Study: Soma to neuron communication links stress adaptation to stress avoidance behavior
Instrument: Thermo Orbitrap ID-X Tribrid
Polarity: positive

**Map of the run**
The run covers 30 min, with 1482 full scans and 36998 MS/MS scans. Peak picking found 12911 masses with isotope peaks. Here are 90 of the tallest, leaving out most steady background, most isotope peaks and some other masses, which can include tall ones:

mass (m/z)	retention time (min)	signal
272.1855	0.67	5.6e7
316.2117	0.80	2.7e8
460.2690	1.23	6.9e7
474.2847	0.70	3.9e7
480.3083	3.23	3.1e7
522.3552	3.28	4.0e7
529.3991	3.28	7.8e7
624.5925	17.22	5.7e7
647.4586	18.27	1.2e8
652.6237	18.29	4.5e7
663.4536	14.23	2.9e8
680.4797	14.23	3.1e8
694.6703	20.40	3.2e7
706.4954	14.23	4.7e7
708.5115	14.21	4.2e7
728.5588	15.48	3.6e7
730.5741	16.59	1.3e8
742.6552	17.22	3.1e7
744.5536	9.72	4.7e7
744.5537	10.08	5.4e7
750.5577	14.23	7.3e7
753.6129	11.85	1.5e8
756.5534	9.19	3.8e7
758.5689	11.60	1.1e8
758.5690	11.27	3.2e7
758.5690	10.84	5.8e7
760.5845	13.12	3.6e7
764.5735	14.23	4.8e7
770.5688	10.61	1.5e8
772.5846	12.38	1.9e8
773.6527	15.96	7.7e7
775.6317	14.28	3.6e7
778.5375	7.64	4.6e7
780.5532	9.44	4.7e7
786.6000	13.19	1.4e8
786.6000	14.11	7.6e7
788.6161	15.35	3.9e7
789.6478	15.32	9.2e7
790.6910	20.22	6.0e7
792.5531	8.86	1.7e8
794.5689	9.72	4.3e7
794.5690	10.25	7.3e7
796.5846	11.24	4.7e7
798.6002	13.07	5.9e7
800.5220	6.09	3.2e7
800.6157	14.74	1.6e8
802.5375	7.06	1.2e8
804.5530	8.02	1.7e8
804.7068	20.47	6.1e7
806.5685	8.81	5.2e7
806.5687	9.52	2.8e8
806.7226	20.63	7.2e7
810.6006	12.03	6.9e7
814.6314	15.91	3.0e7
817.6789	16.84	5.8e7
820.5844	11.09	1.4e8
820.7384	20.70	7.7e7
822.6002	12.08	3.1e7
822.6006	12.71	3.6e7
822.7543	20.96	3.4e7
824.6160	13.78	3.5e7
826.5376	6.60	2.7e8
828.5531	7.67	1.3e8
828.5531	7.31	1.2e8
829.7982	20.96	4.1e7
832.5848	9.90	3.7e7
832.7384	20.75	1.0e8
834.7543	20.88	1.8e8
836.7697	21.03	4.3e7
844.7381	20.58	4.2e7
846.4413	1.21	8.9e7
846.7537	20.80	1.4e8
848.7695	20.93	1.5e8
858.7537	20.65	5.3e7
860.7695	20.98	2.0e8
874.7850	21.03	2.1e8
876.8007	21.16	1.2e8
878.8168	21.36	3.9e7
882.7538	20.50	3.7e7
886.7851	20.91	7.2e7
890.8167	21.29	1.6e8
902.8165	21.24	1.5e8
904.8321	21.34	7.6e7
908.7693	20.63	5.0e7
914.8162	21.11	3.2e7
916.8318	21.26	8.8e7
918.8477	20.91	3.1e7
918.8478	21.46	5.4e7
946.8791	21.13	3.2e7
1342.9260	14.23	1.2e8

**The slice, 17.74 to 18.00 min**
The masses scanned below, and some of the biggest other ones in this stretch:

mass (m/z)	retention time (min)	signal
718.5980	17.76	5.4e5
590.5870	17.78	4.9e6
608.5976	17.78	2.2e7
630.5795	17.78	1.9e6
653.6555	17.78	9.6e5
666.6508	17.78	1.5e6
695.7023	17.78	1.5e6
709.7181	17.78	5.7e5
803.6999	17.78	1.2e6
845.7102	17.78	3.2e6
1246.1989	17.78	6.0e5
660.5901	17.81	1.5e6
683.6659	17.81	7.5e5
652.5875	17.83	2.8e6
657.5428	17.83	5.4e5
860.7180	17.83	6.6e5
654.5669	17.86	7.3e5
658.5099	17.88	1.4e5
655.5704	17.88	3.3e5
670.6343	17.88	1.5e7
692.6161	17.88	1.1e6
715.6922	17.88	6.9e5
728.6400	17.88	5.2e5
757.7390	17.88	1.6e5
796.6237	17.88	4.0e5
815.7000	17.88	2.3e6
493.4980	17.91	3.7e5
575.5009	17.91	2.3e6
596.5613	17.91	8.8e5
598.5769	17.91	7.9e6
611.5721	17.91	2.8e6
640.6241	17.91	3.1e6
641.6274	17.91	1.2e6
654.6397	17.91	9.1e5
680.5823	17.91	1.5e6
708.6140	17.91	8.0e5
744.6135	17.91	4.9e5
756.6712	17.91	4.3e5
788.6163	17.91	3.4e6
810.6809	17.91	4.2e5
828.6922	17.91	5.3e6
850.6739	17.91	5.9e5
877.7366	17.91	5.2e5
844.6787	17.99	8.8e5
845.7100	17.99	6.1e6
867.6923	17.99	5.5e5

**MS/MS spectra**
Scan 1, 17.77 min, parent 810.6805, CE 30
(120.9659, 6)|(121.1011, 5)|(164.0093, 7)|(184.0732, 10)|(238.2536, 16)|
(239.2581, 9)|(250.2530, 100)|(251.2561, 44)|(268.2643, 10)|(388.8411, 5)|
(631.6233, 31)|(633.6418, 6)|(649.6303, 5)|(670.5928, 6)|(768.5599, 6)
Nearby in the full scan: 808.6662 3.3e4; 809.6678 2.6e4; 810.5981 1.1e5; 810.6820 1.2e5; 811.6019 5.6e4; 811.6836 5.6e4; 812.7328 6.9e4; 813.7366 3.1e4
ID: Lipid HexCer 42:2;O2 (C48H91NO8, [M+H]+); chains and positions are not fixed. Estimated probability 0.92.
Assigned peaks:
250.2530: C17H32N+
121.1011: C9H13+

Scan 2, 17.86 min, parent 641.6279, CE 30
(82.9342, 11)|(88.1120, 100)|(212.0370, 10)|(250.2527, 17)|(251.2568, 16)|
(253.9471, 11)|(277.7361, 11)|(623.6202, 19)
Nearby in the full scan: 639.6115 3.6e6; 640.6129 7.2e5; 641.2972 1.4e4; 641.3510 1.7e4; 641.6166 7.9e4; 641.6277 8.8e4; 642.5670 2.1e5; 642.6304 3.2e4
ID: Best ion formula, uncertain: C40H82NO4+. What was isolated is the M+1 isotope of that ion. Estimated probability 0.65. The spectrum may be mixed.

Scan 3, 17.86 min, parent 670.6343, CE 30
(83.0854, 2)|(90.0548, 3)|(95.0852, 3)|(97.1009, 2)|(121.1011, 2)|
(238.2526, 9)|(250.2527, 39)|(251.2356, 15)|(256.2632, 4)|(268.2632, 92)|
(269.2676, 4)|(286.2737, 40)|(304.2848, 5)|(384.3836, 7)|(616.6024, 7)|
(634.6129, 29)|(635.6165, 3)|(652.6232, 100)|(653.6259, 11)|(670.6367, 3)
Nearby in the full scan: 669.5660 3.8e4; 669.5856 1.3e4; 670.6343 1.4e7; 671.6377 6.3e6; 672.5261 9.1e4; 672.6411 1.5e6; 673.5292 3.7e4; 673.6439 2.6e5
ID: Likely formula C41H83NO5 ([M+H]+, ion C41H84NO5+). Estimated probability 0.99.
Assigned peaks:
670.6367: precursor
652.6232: C41H82NO4+ (H2O lost)
634.6129: C41H80NO3+ (2 H2O lost)
616.6024: C41H78NO2+ (3 H2O lost)
384.3836: C24H50NO2+
304.2848: C17H38NO3+
286.2737: C17H36NO2+
268.2632: C17H34NO+
251.2356: C17H31O+
250.2527: C17H32N+
238.2526: C16H32N+

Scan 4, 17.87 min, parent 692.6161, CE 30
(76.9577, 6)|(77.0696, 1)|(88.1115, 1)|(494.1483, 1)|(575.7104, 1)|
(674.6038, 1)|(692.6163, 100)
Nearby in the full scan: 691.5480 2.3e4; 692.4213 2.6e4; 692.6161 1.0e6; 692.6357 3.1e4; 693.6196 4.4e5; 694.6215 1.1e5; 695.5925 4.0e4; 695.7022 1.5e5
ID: Elutes with scan 3, and together they fit one molecule, C41H83NO5, as [M+H]+ there and [M+Na]+ here. So this ion is probably C41H83NNaO5+.

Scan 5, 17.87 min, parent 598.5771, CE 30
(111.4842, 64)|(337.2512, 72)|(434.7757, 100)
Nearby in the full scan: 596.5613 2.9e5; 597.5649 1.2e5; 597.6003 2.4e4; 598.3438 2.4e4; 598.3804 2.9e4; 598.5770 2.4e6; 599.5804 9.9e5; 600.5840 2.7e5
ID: Best ion formula, uncertain: C37H76NO4+. A better scan would help confirm this. Much of the strong signal is not assigned to this ion.

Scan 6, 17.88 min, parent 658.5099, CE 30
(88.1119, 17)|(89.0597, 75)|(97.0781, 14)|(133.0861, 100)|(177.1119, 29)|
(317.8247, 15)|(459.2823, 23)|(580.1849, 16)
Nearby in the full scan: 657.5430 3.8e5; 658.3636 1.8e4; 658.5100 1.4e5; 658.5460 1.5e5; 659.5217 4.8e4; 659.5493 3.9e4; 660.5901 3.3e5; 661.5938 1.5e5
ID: Likely formula C33H68O11 ([M+NH4]+, ion C33H72NO11+). Estimated probability 0.76. Likely class: Organooxygen compounds. The spectrum may be mixed.
Assigned peaks:
177.1119: C8H17O4+
133.0861: C6H13O3+
89.0597: C4H9O2+
Possible structures for C33H68O11 [M+NH4]+ (probability):
23% C13-Alcohol-10-ethoxylate, CCCCCCCCCCCCCOCCOCCOCCOCCOCCOCCOCCOCCOCCOCCO
20% CCCCCCCCCCCC(C)OCCOCCOCCOCCOCCOCCOCCOCCOCCOCCO
5% CC(C)CCCCCCCCCCOCCOCCOCCOCCOCCOCCOCCOCCOCCOCCO
52% none of these

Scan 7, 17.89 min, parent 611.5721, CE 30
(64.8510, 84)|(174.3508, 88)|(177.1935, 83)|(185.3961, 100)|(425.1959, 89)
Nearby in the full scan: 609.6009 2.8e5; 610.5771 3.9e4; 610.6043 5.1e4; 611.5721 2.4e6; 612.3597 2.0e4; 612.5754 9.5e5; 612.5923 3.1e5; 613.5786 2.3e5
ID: The ion is C37H75N2O4+. Another ion of the same compound would help confirm this. Much of the strong signal is not assigned to this ion.

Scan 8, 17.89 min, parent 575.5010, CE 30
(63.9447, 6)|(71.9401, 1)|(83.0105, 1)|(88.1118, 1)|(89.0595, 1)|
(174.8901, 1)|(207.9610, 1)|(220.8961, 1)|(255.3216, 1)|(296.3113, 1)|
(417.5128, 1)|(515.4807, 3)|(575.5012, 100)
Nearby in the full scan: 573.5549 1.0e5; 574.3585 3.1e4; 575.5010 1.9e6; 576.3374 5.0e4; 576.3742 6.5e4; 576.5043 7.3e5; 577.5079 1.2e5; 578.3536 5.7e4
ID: The ion is C35H68NaO4+. Another ion of the same compound would help confirm this.

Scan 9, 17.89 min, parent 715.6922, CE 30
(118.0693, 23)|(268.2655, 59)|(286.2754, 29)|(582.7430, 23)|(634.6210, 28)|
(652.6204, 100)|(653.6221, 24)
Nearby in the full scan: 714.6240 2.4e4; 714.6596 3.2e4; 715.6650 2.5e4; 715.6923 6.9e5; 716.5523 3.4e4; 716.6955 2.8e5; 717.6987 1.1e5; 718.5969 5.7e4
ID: Best ion formula, uncertain: C43H91N2O5+. A better scan would help confirm this.

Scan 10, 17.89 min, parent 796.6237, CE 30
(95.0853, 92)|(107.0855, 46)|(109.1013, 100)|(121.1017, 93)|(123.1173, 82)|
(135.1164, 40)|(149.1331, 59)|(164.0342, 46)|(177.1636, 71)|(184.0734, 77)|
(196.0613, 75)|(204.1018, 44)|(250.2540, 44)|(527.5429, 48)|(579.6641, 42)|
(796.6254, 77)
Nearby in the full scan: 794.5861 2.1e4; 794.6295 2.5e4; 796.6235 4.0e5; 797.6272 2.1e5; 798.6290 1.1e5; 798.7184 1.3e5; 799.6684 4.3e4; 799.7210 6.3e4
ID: ether phosphatidylcholine; PC O-38:4; C46H86NO7P; [M+H]+. Sum composition; the individual chains are not resolved.
Assigned peaks:
796.6254: precursor
527.5429: C37H69N+•
204.1018: C12H14NO2+
184.0734: C5H15NO4P+
177.1636: C13H21+
164.0342: C8H6NO3+
149.1331: C11H17+
135.1164: C10H15+
123.1173: C9H15+
121.1017: C9H13+
109.1013: C8H13+
107.0855: C8H11+
95.0853: C7H11+

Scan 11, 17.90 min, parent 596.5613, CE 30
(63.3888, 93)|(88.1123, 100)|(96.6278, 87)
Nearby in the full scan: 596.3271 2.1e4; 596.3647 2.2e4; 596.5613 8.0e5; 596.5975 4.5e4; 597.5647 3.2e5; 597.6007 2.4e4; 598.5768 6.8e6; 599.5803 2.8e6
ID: The ion is C37H74NO4+. A better scan would help confirm this. Much of the strong signal is not assigned to this ion.

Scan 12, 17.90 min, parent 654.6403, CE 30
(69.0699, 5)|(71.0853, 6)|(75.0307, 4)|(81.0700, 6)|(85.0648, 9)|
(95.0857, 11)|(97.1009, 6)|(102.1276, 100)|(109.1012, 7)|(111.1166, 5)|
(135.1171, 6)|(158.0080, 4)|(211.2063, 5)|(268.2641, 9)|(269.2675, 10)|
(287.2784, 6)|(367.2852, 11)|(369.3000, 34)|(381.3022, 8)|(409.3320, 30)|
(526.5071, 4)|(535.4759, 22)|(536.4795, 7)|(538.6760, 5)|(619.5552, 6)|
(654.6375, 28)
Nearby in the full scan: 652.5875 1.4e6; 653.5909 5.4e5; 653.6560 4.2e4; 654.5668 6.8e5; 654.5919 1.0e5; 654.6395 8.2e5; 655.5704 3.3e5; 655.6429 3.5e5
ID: Best ion formula, uncertain: C41H84NO4+. A better scan would help confirm this. Estimated probability 0.86. The spectrum may be mixed.
Assigned peaks:
654.6375: precursor
135.1171: C10H15+
111.1166: C8H15+
109.1012: C8H13+
97.1009: C7H13+
95.0857: C7H11+
85.0648: C5H9O+
81.0700: C6H9+
71.0853: C5H11+
69.0699: C5H9+

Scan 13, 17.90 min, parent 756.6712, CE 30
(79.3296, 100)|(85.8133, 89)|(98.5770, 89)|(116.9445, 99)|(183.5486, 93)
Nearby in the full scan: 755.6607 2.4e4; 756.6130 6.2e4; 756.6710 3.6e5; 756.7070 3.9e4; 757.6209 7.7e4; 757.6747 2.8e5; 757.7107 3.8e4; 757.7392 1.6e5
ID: Best ion formula, uncertain: C45H90NO7+. A better scan would help confirm this. Much of the strong signal is not assigned to this ion.

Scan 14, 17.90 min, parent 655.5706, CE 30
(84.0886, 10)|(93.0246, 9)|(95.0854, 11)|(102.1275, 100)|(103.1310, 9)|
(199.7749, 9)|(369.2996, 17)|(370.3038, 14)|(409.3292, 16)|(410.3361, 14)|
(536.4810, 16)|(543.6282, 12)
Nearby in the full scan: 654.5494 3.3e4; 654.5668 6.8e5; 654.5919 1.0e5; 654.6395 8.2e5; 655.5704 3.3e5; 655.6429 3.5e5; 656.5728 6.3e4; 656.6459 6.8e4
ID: Best ion formula, uncertain: C39H76NO6+. What was isolated is the M+1 isotope of that ion. Estimated probability 0.71. The spectrum may be mixed.

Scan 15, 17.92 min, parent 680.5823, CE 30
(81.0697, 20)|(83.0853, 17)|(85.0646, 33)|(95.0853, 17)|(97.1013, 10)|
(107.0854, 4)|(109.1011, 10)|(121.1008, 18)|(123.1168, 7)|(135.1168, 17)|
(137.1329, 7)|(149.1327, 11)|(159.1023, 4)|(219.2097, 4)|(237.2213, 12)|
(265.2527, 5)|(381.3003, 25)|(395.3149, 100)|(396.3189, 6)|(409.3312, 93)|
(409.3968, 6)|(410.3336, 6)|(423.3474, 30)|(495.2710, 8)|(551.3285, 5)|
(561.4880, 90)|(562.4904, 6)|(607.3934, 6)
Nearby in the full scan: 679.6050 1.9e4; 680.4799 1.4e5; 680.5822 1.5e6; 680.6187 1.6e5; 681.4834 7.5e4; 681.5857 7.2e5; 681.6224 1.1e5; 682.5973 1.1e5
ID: Likely formula C41H74O6 ([M+NH4]+, ion C41H78NO6+). Estimated probability 0.97. Likely class: Glycerolipids.
Assigned peaks:
561.4880: C36H65O4+
409.3312: C25H45O4+
395.3149: C24H43O4+
381.3003: C23H41O4+
265.2527: C18H33O+
237.2213: C16H29O+
219.2097: C16H27+
149.1327: C11H17+
137.1329: C10H17+
135.1168: C10H15+
123.1168: C9H15+
121.1008: C9H13+
109.1011: C8H13+
107.0854: C8H11+
97.1013: C7H13+
95.0853: C7H11+
85.0646: C5H9O+
83.0853: C6H11+
81.0697: C6H9+

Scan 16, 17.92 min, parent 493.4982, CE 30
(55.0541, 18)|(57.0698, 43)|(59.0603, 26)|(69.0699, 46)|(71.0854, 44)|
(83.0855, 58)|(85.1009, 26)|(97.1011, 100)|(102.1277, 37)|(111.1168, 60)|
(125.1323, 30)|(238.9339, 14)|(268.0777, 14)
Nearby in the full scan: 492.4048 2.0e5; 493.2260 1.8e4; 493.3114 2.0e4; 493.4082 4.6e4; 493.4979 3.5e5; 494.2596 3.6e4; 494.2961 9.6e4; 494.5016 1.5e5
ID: Small ions: 125.1323 C9H17+, 111.1168 C8H15+, 102.1277 C6H16N+, 97.1011 C7H13+, 85.1009 C6H13+, 83.0855 C6H11+, 71.0854 C5H11+, 69.0699 C5H9+, 59.0603 C2H7N2+, 57.0698 C4H9+, 55.0541 C4H7+. Formula: undetermined. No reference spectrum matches.

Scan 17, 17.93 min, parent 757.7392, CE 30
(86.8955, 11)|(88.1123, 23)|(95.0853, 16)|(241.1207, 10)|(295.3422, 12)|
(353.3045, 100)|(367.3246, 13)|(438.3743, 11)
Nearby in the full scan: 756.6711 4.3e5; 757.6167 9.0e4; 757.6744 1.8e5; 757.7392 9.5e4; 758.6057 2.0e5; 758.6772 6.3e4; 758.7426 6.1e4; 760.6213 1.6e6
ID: Candidate ion formulas, none certain: C46H97N2O5+ 0.75. Assuming C46H97N2O5+: peaks explained: 353.3045 C22H41O3+, 95.0853 C7H11+, 88.1123 C5H14N+. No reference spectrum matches. The spectrum may be mixed.

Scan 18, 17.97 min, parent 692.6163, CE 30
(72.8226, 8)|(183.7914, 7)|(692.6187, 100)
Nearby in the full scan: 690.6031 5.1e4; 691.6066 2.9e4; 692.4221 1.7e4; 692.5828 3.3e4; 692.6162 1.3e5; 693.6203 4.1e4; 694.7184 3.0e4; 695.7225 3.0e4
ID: Elutes with scan 3, and the two masses fit one molecule, C41H83NO5, as [M+H]+ there and [M+Na]+ here. So this ion is probably C41H83NNaO5+.

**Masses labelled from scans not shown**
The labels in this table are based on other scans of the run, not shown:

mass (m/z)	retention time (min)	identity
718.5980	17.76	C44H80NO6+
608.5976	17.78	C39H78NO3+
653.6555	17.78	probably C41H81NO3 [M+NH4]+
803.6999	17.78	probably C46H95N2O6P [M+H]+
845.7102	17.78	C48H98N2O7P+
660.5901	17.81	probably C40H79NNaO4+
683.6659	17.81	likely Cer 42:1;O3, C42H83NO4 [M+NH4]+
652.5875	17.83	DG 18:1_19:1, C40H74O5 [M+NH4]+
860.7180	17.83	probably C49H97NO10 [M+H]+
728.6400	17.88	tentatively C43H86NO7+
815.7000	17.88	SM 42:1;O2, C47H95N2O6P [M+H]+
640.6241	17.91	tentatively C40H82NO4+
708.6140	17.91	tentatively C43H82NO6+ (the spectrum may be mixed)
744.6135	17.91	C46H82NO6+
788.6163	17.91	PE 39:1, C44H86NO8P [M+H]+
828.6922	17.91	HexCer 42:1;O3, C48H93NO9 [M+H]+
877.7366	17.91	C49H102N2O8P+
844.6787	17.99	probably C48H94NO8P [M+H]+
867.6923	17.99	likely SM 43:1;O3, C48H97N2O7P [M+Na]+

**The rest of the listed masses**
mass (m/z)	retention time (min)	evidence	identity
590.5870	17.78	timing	probably [M+H-H2O]+ of the molecule that gives 608.5976 (C39H77NO3)
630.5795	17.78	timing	probably [M+Na]+ of the molecule that gives 608.5976 (C39H77NO3)
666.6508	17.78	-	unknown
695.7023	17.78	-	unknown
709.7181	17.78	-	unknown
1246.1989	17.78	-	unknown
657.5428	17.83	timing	probably [M+Na]+ of the molecule that gives 652.5875 (DG 18:1_19:1)
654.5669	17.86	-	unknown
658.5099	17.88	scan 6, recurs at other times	probably C33H68O11 [M+NH4]+ (the spectrum may be mixed) (perhaps background, or a peak's tail)
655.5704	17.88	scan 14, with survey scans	probably an isotope peak of 654.5669
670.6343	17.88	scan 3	probably C41H83NO5 [M+H]+
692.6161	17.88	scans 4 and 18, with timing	probably [M+Na]+ of the molecule that gives 670.6343 (C41H83NO5)
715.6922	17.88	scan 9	tentatively C43H91N2O5+
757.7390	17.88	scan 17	unknown
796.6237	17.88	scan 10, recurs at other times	PC O-38:4, C46H86NO7P [M+H]+ (perhaps background, or a peak's tail)
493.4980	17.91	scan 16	unknown
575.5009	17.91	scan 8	probably C35H68NaO4+
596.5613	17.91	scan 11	probably C37H74NO4+ (the spectrum may be mixed)
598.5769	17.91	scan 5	tentatively C37H76NO4+ (the spectrum may be mixed)
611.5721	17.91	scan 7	probably C37H75N2O4+ (the spectrum may be mixed)
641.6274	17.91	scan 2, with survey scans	probably an isotope peak of 640.6241
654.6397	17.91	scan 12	tentatively C41H84NO4+ (the spectrum may be mixed)
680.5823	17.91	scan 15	probably C41H74O6 [M+NH4]+
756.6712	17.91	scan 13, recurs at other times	tentatively C45H90NO7+ (the spectrum may be mixed) (perhaps background, or a peak's tail)
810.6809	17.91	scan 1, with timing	HexCer 42:2;O2, C48H91NO8 [M+H]+, though it may just be [M+H-H2O]+ of the molecule that gives 828.6922 (HexCer 42:1;O3)
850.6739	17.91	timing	probably [M+Na]+ of the molecule that gives 828.6922 (HexCer 42:1;O3)
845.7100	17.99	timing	probably [M+H]+ of the molecule that gives 867.6923 (likely SM 43:1;O3)

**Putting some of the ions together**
- At 17.78 min, 3 masses probably come from one molecule, C39H77NO3: 608.5976 [M+H]+, 630.5795 [M+Na]+ and 590.5870 [M+H-H2O]+.
- At 17.83 min, 2 masses probably come from one molecule, DG 18:1_19:1 (C40H74O5): 652.5875 [M+NH4]+ and 657.5428 [M+Na]+.
- At 17.88 min, 2 masses probably come from one molecule, C41H83NO5: 670.6343 [M+H]+ and 692.6161 [M+Na]+.
- At 17.91 min, 2 masses probably come from one molecule, HexCer 42:1;O3 (C48H93NO9): 828.6922 [M+H]+ and 850.6739 [M+Na]+.
- At 17.99 min, 2 masses probably come from one molecule, likely SM 43:1;O3 (C48H97N2O7P): 867.6923 [M+Na]+ and 845.7100 [M+H]+.